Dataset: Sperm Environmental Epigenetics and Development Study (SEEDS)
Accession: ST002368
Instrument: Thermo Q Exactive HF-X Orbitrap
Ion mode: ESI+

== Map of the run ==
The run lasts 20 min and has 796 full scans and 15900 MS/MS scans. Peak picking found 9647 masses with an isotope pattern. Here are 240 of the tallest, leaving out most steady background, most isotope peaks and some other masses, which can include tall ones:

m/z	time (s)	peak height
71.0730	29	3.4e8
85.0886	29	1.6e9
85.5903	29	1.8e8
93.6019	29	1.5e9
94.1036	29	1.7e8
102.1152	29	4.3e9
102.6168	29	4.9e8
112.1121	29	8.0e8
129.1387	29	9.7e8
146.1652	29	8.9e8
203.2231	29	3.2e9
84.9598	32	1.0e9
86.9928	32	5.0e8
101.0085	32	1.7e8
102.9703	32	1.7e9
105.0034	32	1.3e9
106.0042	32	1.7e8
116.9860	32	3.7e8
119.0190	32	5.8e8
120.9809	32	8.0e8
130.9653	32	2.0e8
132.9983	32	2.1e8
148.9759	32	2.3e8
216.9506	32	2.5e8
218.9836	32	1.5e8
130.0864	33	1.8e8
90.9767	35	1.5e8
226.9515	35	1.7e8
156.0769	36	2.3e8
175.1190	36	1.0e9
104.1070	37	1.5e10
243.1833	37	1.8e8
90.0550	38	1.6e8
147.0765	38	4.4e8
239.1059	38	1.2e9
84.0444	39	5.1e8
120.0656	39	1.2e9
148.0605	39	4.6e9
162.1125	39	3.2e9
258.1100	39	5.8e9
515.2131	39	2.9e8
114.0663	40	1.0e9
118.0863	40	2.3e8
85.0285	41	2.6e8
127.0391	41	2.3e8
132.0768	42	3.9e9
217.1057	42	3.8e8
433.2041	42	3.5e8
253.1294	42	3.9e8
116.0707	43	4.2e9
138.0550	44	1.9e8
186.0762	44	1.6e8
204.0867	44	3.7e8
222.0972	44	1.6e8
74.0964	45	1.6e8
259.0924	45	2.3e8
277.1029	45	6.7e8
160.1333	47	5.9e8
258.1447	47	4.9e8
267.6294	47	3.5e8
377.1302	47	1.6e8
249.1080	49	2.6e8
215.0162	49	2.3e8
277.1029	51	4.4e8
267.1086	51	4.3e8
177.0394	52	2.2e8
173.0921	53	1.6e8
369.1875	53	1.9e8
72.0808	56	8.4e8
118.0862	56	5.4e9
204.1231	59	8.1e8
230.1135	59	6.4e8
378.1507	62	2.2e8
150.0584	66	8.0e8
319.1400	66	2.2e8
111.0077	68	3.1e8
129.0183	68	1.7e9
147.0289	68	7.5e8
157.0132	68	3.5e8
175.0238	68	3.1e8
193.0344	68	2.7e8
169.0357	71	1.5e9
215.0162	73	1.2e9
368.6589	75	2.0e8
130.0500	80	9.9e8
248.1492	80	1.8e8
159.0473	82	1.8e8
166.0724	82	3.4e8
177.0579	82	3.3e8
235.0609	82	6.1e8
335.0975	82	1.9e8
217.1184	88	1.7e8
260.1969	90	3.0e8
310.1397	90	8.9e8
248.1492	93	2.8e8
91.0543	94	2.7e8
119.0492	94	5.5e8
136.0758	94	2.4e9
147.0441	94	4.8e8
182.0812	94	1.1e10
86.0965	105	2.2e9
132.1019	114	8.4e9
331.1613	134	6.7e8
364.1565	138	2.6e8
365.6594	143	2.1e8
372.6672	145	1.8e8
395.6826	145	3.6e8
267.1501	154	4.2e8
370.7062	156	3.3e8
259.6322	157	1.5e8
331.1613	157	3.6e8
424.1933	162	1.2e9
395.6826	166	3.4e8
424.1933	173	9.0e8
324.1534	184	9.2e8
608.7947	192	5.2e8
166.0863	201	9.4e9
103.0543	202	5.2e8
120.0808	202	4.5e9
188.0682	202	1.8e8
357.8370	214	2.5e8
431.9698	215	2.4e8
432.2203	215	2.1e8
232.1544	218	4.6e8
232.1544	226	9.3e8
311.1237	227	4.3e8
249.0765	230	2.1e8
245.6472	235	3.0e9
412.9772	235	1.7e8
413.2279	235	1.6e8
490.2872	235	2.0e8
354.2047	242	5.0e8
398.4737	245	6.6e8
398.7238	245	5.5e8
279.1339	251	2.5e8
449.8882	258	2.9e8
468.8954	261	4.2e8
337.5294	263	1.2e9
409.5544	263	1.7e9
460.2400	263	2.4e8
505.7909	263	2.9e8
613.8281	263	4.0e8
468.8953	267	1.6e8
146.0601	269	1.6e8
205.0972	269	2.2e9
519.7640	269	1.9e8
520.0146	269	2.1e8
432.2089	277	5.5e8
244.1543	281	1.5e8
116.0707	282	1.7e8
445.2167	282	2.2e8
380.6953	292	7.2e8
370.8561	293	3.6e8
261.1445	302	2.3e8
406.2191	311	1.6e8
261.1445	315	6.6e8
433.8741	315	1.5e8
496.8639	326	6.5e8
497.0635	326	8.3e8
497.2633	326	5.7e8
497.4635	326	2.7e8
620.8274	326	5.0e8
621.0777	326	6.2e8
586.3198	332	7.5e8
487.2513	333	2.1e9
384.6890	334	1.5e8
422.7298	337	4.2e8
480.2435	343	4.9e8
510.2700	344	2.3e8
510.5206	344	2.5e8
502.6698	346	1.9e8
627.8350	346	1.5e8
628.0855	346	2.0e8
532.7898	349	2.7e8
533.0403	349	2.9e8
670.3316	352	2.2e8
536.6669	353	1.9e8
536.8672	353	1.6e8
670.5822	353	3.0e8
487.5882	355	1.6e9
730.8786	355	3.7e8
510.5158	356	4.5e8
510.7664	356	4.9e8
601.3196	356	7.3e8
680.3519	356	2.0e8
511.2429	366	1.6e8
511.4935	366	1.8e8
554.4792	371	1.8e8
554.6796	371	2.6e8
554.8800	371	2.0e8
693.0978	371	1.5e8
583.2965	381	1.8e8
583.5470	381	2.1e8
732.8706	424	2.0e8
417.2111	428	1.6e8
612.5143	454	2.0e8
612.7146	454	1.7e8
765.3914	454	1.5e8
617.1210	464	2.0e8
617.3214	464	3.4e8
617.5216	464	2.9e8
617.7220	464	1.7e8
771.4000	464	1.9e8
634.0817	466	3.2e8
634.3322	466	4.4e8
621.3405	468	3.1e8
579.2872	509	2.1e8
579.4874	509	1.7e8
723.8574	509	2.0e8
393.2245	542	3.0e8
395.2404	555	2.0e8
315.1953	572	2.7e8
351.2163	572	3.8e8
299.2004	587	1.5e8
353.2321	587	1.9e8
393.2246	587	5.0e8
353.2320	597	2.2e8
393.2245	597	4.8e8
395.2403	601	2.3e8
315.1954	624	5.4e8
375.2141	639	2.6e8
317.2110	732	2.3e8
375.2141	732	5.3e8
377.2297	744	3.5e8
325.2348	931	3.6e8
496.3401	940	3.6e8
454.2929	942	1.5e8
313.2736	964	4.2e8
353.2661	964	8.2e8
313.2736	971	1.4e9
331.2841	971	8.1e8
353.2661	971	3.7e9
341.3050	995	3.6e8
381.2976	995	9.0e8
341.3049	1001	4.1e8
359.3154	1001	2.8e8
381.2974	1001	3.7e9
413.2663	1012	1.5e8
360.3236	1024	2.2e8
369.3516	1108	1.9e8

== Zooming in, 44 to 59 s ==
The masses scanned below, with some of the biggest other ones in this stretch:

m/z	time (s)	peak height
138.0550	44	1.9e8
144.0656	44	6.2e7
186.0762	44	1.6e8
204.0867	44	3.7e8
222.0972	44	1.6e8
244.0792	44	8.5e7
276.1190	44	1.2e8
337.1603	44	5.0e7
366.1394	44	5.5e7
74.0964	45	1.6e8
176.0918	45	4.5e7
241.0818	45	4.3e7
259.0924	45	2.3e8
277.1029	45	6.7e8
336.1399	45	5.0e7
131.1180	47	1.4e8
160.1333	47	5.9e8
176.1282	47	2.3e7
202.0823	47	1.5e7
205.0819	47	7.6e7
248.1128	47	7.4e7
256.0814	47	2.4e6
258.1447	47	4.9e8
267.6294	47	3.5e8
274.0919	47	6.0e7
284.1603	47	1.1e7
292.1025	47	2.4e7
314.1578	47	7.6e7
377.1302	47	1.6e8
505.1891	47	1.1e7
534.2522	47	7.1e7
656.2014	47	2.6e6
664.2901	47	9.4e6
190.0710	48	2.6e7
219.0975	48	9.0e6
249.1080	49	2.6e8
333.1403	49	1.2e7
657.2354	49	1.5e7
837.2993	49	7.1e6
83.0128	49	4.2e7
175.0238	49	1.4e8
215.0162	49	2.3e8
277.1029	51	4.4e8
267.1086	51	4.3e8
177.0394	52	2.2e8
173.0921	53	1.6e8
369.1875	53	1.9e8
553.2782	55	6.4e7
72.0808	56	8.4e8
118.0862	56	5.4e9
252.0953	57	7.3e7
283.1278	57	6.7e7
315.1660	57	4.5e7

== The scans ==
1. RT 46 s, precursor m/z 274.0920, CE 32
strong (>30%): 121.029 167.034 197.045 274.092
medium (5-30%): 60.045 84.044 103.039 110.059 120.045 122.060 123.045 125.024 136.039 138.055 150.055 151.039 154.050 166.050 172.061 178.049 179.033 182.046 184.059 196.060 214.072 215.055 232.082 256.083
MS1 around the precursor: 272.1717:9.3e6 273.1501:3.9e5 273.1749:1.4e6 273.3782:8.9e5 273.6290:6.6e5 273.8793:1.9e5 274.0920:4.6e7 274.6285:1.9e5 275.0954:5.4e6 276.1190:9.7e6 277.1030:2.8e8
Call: The ion is C11H16NO7+. Class: Organooxygen compounds.
Fragment ions:
- 60.045 C2H6NO+
- 84.044 C4H6NO+
- 103.039 C4H7O3+
- 110.059 C6H8NO+
- 120.045 C7H6NO+
- 121.029 C7H5O2+
- 122.060 C7H8NO+
- 123.045 C7H7O2+
- 125.024 C6H5O3+
- 136.039 C7H6NO2+
- 138.055 C7H8NO2+
- 150.055 C8H8NO2+
- 151.039 C8H7O3+
- 154.050 C7H8NO3+
- 166.050 C8H8NO3+
- 167.034 C8H7O4+
- 172.061 C7H10NO4+
- 178.049 C9H8NO3+
- 179.033 C9H7O4+
- 182.046 C8H8NO4+
- 196.060 C9H10NO4+
- 197.045 C9H9O5+
- 214.072 C9H12NO5+
- 215.055 C9H11O6+
- 232.082 C9H14NO6+
- 274.092 C11H16NO7+ precursor

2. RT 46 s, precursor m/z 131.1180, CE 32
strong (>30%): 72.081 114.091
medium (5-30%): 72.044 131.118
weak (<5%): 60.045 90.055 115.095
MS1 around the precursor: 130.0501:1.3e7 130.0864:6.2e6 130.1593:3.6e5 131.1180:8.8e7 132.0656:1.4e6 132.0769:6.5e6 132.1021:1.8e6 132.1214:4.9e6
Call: The ion is C6H15N2O+. Class: Carboximidic acids and derivatives. May be an in-source fragment.
Fragment ions:
- 72.044 C3H6NO+
- 72.081 C4H10N+
- 114.091 C6H12NO+
- 131.118 C6H15N2O+ precursor

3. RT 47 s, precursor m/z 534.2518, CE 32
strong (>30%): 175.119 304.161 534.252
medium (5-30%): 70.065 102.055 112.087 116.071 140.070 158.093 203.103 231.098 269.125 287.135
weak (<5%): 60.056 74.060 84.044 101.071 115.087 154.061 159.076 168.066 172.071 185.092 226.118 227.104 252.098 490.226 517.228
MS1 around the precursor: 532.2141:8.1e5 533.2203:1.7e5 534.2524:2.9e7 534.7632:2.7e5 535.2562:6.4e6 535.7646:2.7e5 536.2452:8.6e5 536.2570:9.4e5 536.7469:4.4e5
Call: Ion C20H36N7O10+, likely [M+H]+ of C20H35N7O10; structure open. Class: Polypeptides.
Fragment ions:
- 70.065 C4H8N+
- 74.060 C3H8NO+
- 84.044 C4H6NO+
- 101.071 C4H9N2O+
- 102.055 C4H8NO2+
- 112.087 C5H10N3+
- 115.087 C5H11N2O+
- 116.071 C5H10NO2+
- 140.070 C7H10NO2+
- 154.061 C6H8N3O2+
- 158.093 C6H12N3O2+
- 159.076 C6H11N2O3+
- 168.066 C8H10NO3+
- 172.071 C6H10N3O3+
- 175.119 C6H15N4O2+
- 185.092 C8H13N2O3+
- 203.103 C8H15N2O4+
- 226.118 C10H16N3O3+
- 231.098 C9H15N2O5+
- 252.098 C11H14N3O4+
- 269.125 C11H17N4O4+
- 287.135 C11H19N4O5+
- 304.161 C11H22N5O5+
- 490.226 C18H32N7O9+
- 534.252 C20H36N7O10+ precursor
Possible structures for C20H35N7O10 [M+H]+ (probability):
- CC(O)C(N)C(=O)NC(CCC(=O)O)C(=O)NC(CCC(=O)O)C(=O)NC(CCCNC(=N)N)C(=O)O (in silico) (18%)
- other (82%)

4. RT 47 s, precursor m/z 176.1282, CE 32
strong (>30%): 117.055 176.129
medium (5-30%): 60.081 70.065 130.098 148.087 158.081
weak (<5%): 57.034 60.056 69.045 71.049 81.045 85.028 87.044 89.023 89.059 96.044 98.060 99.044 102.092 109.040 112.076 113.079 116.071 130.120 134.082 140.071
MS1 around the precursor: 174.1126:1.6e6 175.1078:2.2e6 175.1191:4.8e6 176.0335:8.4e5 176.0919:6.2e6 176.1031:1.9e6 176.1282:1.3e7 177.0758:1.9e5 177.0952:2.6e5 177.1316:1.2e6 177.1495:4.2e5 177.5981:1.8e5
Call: The ion is C8H18NO3+.
Fragment ions:
- 60.081 C3H10N+
- 70.065 C4H8N+
- 71.049 C4H7O+
- 87.044 C4H7O2+
- 99.044 C5H7O2+
- 102.092 C5H12NO+
- 117.055 C5H9O3+
- 134.082 C5H12NO3+
- 176.129 C8H18NO3+ precursor
Possible structures for C8H18NO3 [M]+ (probability):
- [(2R)-2-hydroxy-4-methoxy-4-oxobutyl]-trimethylazanium, COC(=O)CC(O)C[N+](C)(C)C (17%)
- other (83%)

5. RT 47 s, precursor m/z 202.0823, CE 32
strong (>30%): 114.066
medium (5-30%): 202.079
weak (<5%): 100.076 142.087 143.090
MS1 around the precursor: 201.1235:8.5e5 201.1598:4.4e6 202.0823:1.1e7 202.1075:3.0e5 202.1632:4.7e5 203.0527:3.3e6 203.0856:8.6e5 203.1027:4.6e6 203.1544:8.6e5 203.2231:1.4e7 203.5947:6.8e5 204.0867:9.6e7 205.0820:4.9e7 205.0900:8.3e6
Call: The ion is C7H12N3O4+.
Fragment ions:
- 114.066 C4H8N3O+

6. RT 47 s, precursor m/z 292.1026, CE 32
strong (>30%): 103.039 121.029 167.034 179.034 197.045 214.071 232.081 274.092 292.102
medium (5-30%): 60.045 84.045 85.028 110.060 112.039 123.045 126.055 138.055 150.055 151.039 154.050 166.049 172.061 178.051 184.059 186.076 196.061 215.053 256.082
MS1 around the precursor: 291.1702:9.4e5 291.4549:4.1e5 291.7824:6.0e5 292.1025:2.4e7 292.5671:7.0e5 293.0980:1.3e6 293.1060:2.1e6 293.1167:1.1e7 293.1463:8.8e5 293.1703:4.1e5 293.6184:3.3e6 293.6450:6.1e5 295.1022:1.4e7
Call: The ion is C11H18NO8+. Class: Organooxygen compounds.
Fragment ions:
- 60.045 C2H6NO+
- 84.045 C4H6NO+
- 85.028 C4H5O2+
- 103.039 C4H7O3+
- 110.060 C6H8NO+
- 112.039 C5H6NO2+
- 121.029 C7H5O2+
- 123.045 C7H7O2+
- 126.055 C6H8NO2+
- 138.055 C7H8NO2+
- 150.055 C8H8NO2+
- 151.039 C8H7O3+
- 154.050 C7H8NO3+
- 166.049 C8H8NO3+
- 167.034 C8H7O4+
- 172.061 C7H10NO4+
- 178.051 C9H8NO3+
- 179.034 C9H7O4+
- 186.076 C8H12NO4+
- 196.061 C9H10NO4+
- 197.045 C9H9O5+
- 214.071 C9H12NO5+
- 232.081 C9H14NO6+
- 256.082 C11H14NO6+
- 274.092 C11H16NO7+
- 292.102 C11H18NO8+ precursor

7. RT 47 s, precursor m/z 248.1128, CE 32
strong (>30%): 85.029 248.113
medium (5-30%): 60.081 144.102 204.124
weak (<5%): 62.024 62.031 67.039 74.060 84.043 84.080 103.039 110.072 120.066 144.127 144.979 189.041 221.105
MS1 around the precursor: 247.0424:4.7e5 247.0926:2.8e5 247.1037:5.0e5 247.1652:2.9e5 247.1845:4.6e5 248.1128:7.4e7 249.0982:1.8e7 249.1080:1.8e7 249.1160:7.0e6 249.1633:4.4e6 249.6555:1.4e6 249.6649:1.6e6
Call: Level 3: CAR 3:1;O2 | C10H17NO6 | [M+H]+. Only the carbons, unsaturation and extra oxygens of the chain are known.
Fragment ions:
- 60.081 C3H10N+
- 85.029 C4H5O2+
- 103.039 C4H7O3+
- 144.102 C7H14NO2+
- 204.124 C9H18NO4+
- 248.113 C10H18NO6+ precursor

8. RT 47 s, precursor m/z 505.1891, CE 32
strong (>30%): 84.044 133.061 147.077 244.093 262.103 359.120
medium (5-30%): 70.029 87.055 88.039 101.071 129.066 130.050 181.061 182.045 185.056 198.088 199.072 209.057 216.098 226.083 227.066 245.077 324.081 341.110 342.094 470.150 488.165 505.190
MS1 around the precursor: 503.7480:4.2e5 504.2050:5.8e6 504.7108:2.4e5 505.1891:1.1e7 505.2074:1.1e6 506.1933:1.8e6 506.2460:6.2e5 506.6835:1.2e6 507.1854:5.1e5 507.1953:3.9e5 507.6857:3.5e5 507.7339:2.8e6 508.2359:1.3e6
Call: Ion C18H29N6O11+, likely [M+H]+ of C18H28N6O11; structure open. Class: Polypeptides.
Fragment ions:
- 70.029 C3H4NO+
- 84.044 C4H6NO+
- 87.055 C3H7N2O+
- 88.039 C3H6NO2+
- 101.071 C4H9N2O+
- 129.066 C5H9N2O2+
- 130.050 C5H8NO3+
- 133.061 C4H9N2O3+
- 147.077 C5H11N2O3+
- 181.061 C8H9N2O3+
- 182.045 C8H8NO4+
- 185.056 C7H9N2O4+
- 198.088 C8H12N3O3+
- 216.098 C8H14N3O4+
- 226.083 C9H12N3O4+
- 227.066 C9H11N2O5+
- 244.093 C9H14N3O5+
- 245.077 C9H13N2O6+
- 262.103 C9H16N3O6+
- 341.110 C13H17N4O7+
- 342.094 C13H16N3O8+
- 359.120 C13H19N4O8+
- 505.190 C18H29N6O11+ precursor

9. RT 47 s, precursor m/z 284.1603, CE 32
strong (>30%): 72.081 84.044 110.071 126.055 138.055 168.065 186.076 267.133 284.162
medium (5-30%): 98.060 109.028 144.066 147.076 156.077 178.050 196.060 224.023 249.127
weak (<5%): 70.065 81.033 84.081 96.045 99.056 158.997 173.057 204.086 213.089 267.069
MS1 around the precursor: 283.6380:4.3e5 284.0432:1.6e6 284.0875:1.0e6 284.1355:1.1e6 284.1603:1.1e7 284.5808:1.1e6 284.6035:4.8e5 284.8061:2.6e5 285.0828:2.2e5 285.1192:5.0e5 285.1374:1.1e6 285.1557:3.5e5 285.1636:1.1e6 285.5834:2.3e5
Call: The ion is C13H22N3O4+.
Fragment ions:
- 72.081 C4H10N+
- 84.044 C4H6NO+
- 84.081 C5H10N+
- 96.045 C5H6NO+
- 98.060 C5H8NO+
- 99.056 C4H7N2O+
- 109.028 C6H5O2+
- 110.071 C5H8N3+
- 126.055 C6H8NO2+
- 138.055 C7H8NO2+
- 144.066 C6H10NO3+
- 147.076 C5H11N2O3+
- 156.077 C6H10N3O2+
- 168.065 C8H10NO3+
- 186.076 C8H12NO4+
- 196.060 C9H10NO4+
- 267.133 C13H19N2O4+
- 284.162 C13H22N3O4+ precursor

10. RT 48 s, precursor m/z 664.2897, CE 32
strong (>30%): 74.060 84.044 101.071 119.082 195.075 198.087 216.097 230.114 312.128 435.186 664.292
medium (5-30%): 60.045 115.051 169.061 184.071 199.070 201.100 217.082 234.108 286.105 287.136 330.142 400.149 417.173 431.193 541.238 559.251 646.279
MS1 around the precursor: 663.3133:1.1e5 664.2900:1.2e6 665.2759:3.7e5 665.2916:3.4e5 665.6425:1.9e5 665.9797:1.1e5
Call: C30H40F2N7O8+ fits the precursor's mass; [M+H]+ of C30H39F2N7O8. Structure not assigned.
Fragment ions:
- 60.045 C2H6NO+
- 74.060 C3H8NO+
- 84.044 C4H6NO+
- 101.071 C4H9N2O+
- 115.051 C4H7N2O2+
- 119.082 C4H11N2O2+
- 184.071 C7H10N3O3+
- 195.075 C7H9N5O2+•
- 198.087 C8H12N3O3+
- 201.100 C4H14FN4O4+
- 230.114 C9H16N3O4+
- 234.108 C8H16N3O5+
- 559.251 C26H35N6O8+
- 646.279 C30H38F2N7O7+
- 664.292 C30H40F2N7O8+ precursor

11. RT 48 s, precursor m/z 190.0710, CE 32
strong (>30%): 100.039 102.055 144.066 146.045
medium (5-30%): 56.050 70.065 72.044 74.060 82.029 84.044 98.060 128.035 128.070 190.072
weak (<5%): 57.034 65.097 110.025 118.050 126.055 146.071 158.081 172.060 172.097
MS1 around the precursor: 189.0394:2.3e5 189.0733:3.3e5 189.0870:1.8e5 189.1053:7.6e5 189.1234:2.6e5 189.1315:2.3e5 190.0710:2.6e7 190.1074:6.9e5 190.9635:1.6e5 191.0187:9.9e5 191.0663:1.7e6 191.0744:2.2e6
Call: Ion C7H12NO5+, likely [M+H]+ of C7H11NO5; structure open. Class: Carboxylic acids and derivatives.
Fragment ions:
- 56.050 C3H6N+
- 70.065 C4H8N+
- 72.044 C3H6NO+
- 74.060 C3H8NO+
- 82.029 C4H4NO+
- 84.044 C4H6NO+
- 98.060 C5H8NO+
- 100.039 C4H6NO2+
- 102.055 C4H8NO2+
- 126.055 C6H8NO2+
- 128.035 C5H6NO3+
- 128.070 C6H10NO2+
- 144.066 C6H10NO3+
- 146.045 C5H8NO4+
- 190.072 C7H12NO5+ precursor

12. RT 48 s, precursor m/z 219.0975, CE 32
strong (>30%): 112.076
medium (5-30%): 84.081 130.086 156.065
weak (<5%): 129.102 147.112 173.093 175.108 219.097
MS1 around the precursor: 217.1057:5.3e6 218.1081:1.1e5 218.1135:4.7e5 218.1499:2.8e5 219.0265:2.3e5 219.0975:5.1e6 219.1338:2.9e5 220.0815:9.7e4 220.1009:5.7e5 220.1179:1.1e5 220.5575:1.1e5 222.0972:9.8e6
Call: Ion C8H15N2O5+, likely [M+H]+ of C8H14N2O5; structure open. Class: Carboxylic acids and derivatives.
Fragment ions:
- 84.081 C5H10N+
- 112.076 C6H10NO+
- 129.102 C6H13N2O+
- 130.086 C6H12NO2+
- 156.065 C7H10NO3+
- 219.097 C8H15N2O5+ precursor

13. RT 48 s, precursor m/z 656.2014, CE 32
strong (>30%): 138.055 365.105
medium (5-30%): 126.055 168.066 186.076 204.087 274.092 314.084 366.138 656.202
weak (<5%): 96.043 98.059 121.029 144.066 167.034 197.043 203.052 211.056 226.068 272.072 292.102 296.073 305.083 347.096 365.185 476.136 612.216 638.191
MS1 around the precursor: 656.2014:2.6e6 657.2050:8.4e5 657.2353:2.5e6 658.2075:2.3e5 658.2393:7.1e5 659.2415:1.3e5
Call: [M+Na]+ of C23H39NO19: Glycan 3'-Sialyllactose, CC(=O)NC1C(O)CC(OC2C(O)C(CO)OC(OC3C(CO)OC(O)C(O)C3O)C2O)(C(=O)O)OC1C(O)C(O)CO, or an isomer much like it. Class: Organooxygen compounds.
Fragment ions:
- 126.055 C6H8NO2+
- 138.055 C7H8NO2+
- 168.066 C8H10NO3+
- 186.076 C8H12NO4+
- 204.087 C8H14NO5+
- 274.092 C11H16NO7+
- 314.084 C11H17NNaO8+
- 365.105 C12H22NaO11+
- 366.138 C12H25NNaO10+
- 656.202 C23H39NNaO19+ precursor
Possible structures for C23H39NO19 [M+Na]+ (probability):
- Glycan 3'-Sialyllactose, CC(=O)NC1C(O)CC(OC2C(O)C(CO)OC(OC3C(CO)OC(O)C(O)C3O)C2O)(C(=O)O)OC1C(O)C(O)CO (5%)
- CC(=O)NC1C(O)CC(OCC2OC(OC(C(O)CO)C(O)C(O)C=O)C(O)C(O)C2O)(C(=O)O)OC1C(O)C(O)CO (5%)
- CC(=O)NC1C(O)CC(OC2C(CO)OC(OC3C(CO)OC(O)C(O)C3O)C(O)C2O)(C(=O)O)OC1C(O)C(O)CO (4%)
- CC(=O)NC1C(O)CC(OC2C(O)C(CO)OC(OCC3OC(O)C(O)C(O)C3O)C2O)(C(=O)O)OC1C(O)C(O)CO (3%)
- other (83%)

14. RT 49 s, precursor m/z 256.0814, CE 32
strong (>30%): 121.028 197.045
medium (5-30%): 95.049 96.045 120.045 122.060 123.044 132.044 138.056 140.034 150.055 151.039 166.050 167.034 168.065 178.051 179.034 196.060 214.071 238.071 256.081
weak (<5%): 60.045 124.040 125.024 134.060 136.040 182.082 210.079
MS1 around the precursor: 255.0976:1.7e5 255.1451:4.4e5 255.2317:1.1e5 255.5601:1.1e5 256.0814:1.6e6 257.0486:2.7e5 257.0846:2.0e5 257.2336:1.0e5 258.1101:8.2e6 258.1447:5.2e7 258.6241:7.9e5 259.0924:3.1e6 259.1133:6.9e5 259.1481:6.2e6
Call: Comes out with scan 6, and the two masses fit one molecule, C11H17NO8, as [M+H]+ there and [M+H-2H2O]+ here. The ion is then C11H14NO6+.
Fragment ions:
- 60.045 C2H6NO+
- 95.049 C6H7O+
- 96.045 C5H6NO+
- 120.045 C7H6NO+
- 121.028 C7H5O2+
- 122.060 C7H8NO+
- 123.044 C7H7O2+
- 124.040 C6H6NO2+
- 125.024 C6H5O3+
- 132.044 C8H6NO+
- 136.040 C7H6NO2+
- 138.056 C7H8NO2+
- 150.055 C8H8NO2+
- 151.039 C8H7O3+
- 166.050 C8H8NO3+
- 167.034 C8H7O4+
- 168.065 C8H10NO3+
- 178.051 C9H8NO3+
- 179.034 C9H7O4+
- 196.060 C9H10NO4+
- 197.045 C9H9O5+
- 214.071 C9H12NO5+
- 238.071 C11H12NO5+
- 256.081 C11H14NO6+ precursor

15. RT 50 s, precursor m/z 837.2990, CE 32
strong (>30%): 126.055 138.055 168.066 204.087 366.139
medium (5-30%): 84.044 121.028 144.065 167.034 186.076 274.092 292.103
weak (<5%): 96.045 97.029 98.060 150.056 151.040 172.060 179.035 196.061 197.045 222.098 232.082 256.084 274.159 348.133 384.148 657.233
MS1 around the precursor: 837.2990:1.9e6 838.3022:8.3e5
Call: Tentatively beta-GalpNAc-(1->4)-[alpha-Neup5Ac-(2->3)]-Galp-(1->4)-Glcp, CC(=O)NC1C(OC2C(CO)OC(OC3C(CO)OC(O)C(O)C3O)C(O)C2OC2(C(=O)O)CC(O)C(NC(C)=O)C(C(O)C(O)CO)O2)OC(CO)C(O)C1O or a related isomer (C31H52N2O24, [M+H]+). Class: Organooxygen compounds.
Fragment ions:
- 84.044 C4H6NO+
- 121.028 C7H5O2+
- 126.055 C6H8NO2+
- 138.055 C7H8NO2+
- 144.065 C6H10NO3+
- 167.034 C8H7O4+
- 168.066 C8H10NO3+
- 186.076 C8H12NO4+
- 197.045 C9H9O5+
- 204.087 C8H14NO5+
- 274.092 C11H16NO7+
- 292.103 C11H18NO8+
- 366.139 C14H24NO10+

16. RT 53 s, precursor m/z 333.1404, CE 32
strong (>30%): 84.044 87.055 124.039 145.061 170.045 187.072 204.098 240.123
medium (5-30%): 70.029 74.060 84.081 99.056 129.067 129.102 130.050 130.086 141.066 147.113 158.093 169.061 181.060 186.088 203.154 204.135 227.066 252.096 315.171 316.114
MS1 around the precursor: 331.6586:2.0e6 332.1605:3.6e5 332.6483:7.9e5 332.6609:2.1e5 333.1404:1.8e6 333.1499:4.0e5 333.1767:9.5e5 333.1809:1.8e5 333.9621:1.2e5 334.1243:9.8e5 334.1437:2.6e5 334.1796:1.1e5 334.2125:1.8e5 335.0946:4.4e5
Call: Ion C12H21N4O7+, likely [M+H]+ of C12H20N4O7; structure open. Class: Carboxylic acids and derivatives.
Fragment ions:
- 70.029 C3H4NO+
- 74.060 C3H8NO+
- 84.044 C4H6NO+
- 84.081 C5H10N+
- 87.055 C3H7N2O+
- 99.056 C4H7N2O+
- 124.039 C6H6NO2+
- 129.067 C5H9N2O2+
- 129.102 C6H13N2O+
- 130.050 C5H8NO3+
- 130.086 C6H12NO2+
- 141.066 C6H9N2O2+
- 145.061 C5H9N2O3+
- 147.113 C6H15N2O2+
- 158.093 C6H12N3O2+
- 169.061 C7H9N2O3+
- 170.045 C7H8NO4+
- 181.060 C8H9N2O3+
- 186.088 C7H12N3O3+
- 187.072 C7H11N2O4+
- 204.098 C7H14N3O4+
- 227.066 C9H11N2O5+
- 316.114 C12H18N3O7+
Possible structures for C12H20N4O7 [M+H]+ (probability):
- CC(NC(=O)C(CC(N)=O)NC(=O)CCC(N)C(=O)O)C(=O)O (in silico) (11%)
- other (89%)

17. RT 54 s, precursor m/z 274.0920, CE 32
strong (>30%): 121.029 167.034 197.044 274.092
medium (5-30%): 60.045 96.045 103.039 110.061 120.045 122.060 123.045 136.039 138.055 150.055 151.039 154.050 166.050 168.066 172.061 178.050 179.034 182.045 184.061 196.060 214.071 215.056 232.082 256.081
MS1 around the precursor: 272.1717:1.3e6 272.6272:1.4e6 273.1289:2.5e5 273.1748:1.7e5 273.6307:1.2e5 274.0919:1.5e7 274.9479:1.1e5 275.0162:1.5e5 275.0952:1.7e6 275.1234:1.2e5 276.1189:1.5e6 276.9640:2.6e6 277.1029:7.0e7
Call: Appears at about the same time as scan 6, and the two masses fit one molecule, C11H17NO8, as [M+H]+ there and [M+H-H2O]+ here. So this ion is probably C11H16NO7+.
Fragment ions:
- 60.045 C2H6NO+
- 96.045 C5H6NO+
- 103.039 C4H7O3+
- 110.061 C6H8NO+
- 120.045 C7H6NO+
- 121.029 C7H5O2+
- 122.060 C7H8NO+
- 123.045 C7H7O2+
- 136.039 C7H6NO2+
- 138.055 C7H8NO2+
- 150.055 C8H8NO2+
- 151.039 C8H7O3+
- 154.050 C7H8NO3+
- 166.050 C8H8NO3+
- 167.034 C8H7O4+
- 168.066 C8H10NO3+
- 172.061 C7H10NO4+
- 178.050 C9H8NO3+
- 179.034 C9H7O4+
- 182.045 C8H8NO4+
- 184.061 C8H10NO4+
- 196.060 C9H10NO4+
- 197.044 C9H9O5+
- 214.071 C9H12NO5+
- 215.056 C9H11O6+
- 232.082 C9H14NO6+
- 256.081 C11H14NO6+
- 274.092 C11H16NO7+ precursor

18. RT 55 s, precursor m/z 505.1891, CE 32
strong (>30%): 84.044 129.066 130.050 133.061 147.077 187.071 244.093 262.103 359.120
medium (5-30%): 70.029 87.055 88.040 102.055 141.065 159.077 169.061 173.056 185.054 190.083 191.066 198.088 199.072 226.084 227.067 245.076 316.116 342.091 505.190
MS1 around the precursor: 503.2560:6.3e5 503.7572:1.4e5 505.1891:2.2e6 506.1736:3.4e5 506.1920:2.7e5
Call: Ion C18H29N6O11+, likely [M+H]+ of C18H28N6O11; structure open. Class: Polypeptides.
Fragment ions:
- 70.029 C3H4NO+
- 84.044 C4H6NO+
- 87.055 C3H7N2O+
- 88.040 C3H6NO2+
- 102.055 C4H8NO2+
- 129.066 C5H9N2O2+
- 130.050 C5H8NO3+
- 133.061 C4H9N2O3+
- 141.065 C6H9N2O2+
- 147.077 C5H11N2O3+
- 159.077 C6H11N2O3+
- 169.061 C7H9N2O3+
- 185.054 C5H7N5O3+•
- 187.071 C7H11N2O4+
- 190.083 C6H12N3O4+
- 191.066 C6H11N2O5+
- 198.088 C8H12N3O3+
- 244.093 C9H14N3O5+
- 245.076 C7H11N5O5+•
- 262.103 C9H16N3O6+
- 316.116 C14H20O8+•
- 359.120 C13H19N4O8+
- 505.190 C18H29N6O11+ precursor

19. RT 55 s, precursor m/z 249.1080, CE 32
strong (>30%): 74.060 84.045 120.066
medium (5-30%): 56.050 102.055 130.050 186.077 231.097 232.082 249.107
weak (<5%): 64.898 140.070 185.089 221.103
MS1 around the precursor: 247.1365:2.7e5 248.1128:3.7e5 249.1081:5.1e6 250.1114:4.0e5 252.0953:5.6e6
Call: The ion is C9H17N2O6+. Class: Carboxylic acids and derivatives.
Fragment ions:
- 56.050 C3H6N+
- 74.060 C3H8NO+
- 84.045 C4H6NO+
- 102.055 C4H8NO2+
- 120.066 C4H10NO3+
- 130.050 C5H8NO3+
- 186.077 C8H12NO4+
- 231.097 C9H15N2O5+
- 232.082 C9H14NO6+
- 249.107 C9H17N2O6+ precursor

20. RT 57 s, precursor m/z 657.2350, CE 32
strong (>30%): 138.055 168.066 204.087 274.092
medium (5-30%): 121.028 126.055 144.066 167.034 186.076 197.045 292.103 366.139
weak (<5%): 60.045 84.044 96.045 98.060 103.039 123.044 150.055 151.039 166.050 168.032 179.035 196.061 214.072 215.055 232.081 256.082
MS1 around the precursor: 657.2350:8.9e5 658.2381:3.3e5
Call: Ion C25H41N2O18+, likely [M+H-H2O]+ of C25H42N2O19; structure open. Class: Organooxygen compounds.
Fragment ions:
- 96.045 C5H6NO+
- 121.028 C7H5O2+
- 126.055 C6H8NO2+
- 138.055 C7H8NO2+
- 144.066 C6H10NO3+
- 167.034 C8H7O4+
- 168.066 C8H10NO3+
- 186.076 C8H12NO4+
- 197.045 C9H9O5+
- 204.087 C8H14NO5+
- 274.092 C11H16NO7+
- 292.103 C11H18NO8+
- 366.139 C14H24NO10+
Possible structures for C25H42N2O19 [M+H-H2O]+ (probability):
- Adgggg, CC(=O)NC1C(O)CC(OC2C(O)C(CO)OC(OC3C(O)C(CO)OC(O)C3NC(C)=O)C2O)(C(=O)O)OC1C(O)C(O)CO (10%)
- beta-Galp-(1->3)-[beta-Neup5Ac-(2->6)]-GalpNAc, CC(=O)NC1C(O)CC(OCC2OC(O)C(NC(C)=O)C(OC3OC(CO)C(O)C(O)C3O)C2O)(C(=O)O)OC1C(O)C(O)CO (9%)
- 3'-SLN, CC(=O)NC1C(O)OC(CO)C(OC2OC(CO)C(O)C(OC3(C(=O)O)CC(O)C(NC(C)=O)C(C(O)C(O)CO)O3)C2O)C1O (8%)
- CC(=O)NC1C(O)OC(COC2(C(=O)O)CC(O)C(NC(C)=O)C(C(O)C(O)CO)O2)C(OC2OC(CO)C(O)C(O)C2O)C1O (7%)
- other (66%)

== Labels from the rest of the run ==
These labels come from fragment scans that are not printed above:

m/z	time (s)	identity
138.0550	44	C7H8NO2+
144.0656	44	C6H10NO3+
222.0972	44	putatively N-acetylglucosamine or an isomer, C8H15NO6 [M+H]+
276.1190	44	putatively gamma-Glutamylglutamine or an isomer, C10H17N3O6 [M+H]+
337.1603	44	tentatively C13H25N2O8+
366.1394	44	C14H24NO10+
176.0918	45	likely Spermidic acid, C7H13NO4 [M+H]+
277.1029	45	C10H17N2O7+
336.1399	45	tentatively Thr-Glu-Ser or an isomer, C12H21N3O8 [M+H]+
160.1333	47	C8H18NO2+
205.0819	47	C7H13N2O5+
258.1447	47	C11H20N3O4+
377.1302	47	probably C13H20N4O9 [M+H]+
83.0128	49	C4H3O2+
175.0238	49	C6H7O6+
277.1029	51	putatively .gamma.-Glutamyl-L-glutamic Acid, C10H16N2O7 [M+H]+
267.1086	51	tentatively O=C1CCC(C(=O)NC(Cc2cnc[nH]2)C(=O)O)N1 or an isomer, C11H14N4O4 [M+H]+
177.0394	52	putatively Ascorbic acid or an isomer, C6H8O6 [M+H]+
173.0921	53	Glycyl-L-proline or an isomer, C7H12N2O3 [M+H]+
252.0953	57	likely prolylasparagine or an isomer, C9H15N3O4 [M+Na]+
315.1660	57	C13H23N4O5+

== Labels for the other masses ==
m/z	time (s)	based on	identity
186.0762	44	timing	probably [M+H-2H2O]+ of the molecule that gives 222.0972 (putatively N-acetylglucosamine or an isomer)
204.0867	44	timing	probably [M+H-H2O]+ of the molecule that gives 222.0972 (putatively N-acetylglucosamine or an isomer)
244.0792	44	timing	probably [M+Na]+ of the molecule that gives 222.0972 (putatively N-acetylglucosamine or an isomer)
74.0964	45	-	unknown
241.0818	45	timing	probably [M+H-2H2O]+ of the molecule that gives 277.1029 (C10H16N2O7)
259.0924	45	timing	probably [M+H-NH3]+ of the molecule that gives 276.1190 (putatively gamma-Glutamylglutamine or an isomer)
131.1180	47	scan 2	C6H15N2O+
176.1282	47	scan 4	C8H18NO3+
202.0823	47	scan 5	C7H12N3O4+
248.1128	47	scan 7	CAR 3:1;O2, C10H17NO6 [M+H]+
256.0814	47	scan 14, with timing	probably [M+H-2H2O]+ of the molecule that gives 292.1025 (C11H17NO8)
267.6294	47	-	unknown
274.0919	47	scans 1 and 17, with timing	probably [M+H-H2O]+ of the molecule that gives 292.1025 (C11H17NO8)
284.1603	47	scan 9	C13H22N3O4+
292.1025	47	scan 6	C11H18NO8+, which with 274.0919 and 256.0814 fits [M+H]+ of C11H17NO8
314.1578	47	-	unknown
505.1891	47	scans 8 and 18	probably C18H28N6O11 [M+H]+
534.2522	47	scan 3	probably C20H35N7O10 [M+H]+
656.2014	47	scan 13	Glycan 3'-Sialyllactose or an isomer, C23H39NO19 [M+Na]+
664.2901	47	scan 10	probably C30H39F2N7O8 [M+H]+
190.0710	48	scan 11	probably C7H11NO5 [M+H]+
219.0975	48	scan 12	probably C8H14N2O5 [M+H]+
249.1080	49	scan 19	C9H17N2O6+
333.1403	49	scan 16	probably C12H20N4O7 [M+H]+
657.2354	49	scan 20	probably C25H42N2O19 [M+H-H2O]+
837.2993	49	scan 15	tentatively beta-GalpNAc-(1->4)-[alpha-Neup5Ac-(2->3)]-Galp-(1->4)-Glcp or an isomer, C31H52N2O24 [M+H]+
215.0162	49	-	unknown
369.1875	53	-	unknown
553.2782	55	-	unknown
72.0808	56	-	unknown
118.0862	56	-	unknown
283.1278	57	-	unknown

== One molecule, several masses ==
- At 44 s, 4 masses probably come from one molecule, putatively N-acetylglucosamine or an isomer (C8H15NO6): 222.0972 [M+H]+, 244.0792 [M+Na]+, 204.0867 [M+H-H2O]+ and 186.0762 [M+H-2H2O]+.
- At 44 s, 2 masses probably come from one molecule, putatively gamma-Glutamylglutamine or an isomer (C10H17N3O6): 276.1190 [M+H]+ and 259.0924 [M+H-NH3]+.
- At 45 s, 2 masses probably come from one molecule, C10H16N2O7: 277.1029 [M+H]+ and 241.0818 [M+H-2H2O]+.
- At 47 s, 3 masses probably come from one molecule, C11H17NO8: 292.1025 [M+H]+, 274.0919 [M+H-H2O]+ and 256.0814 [M+H-2H2O]+.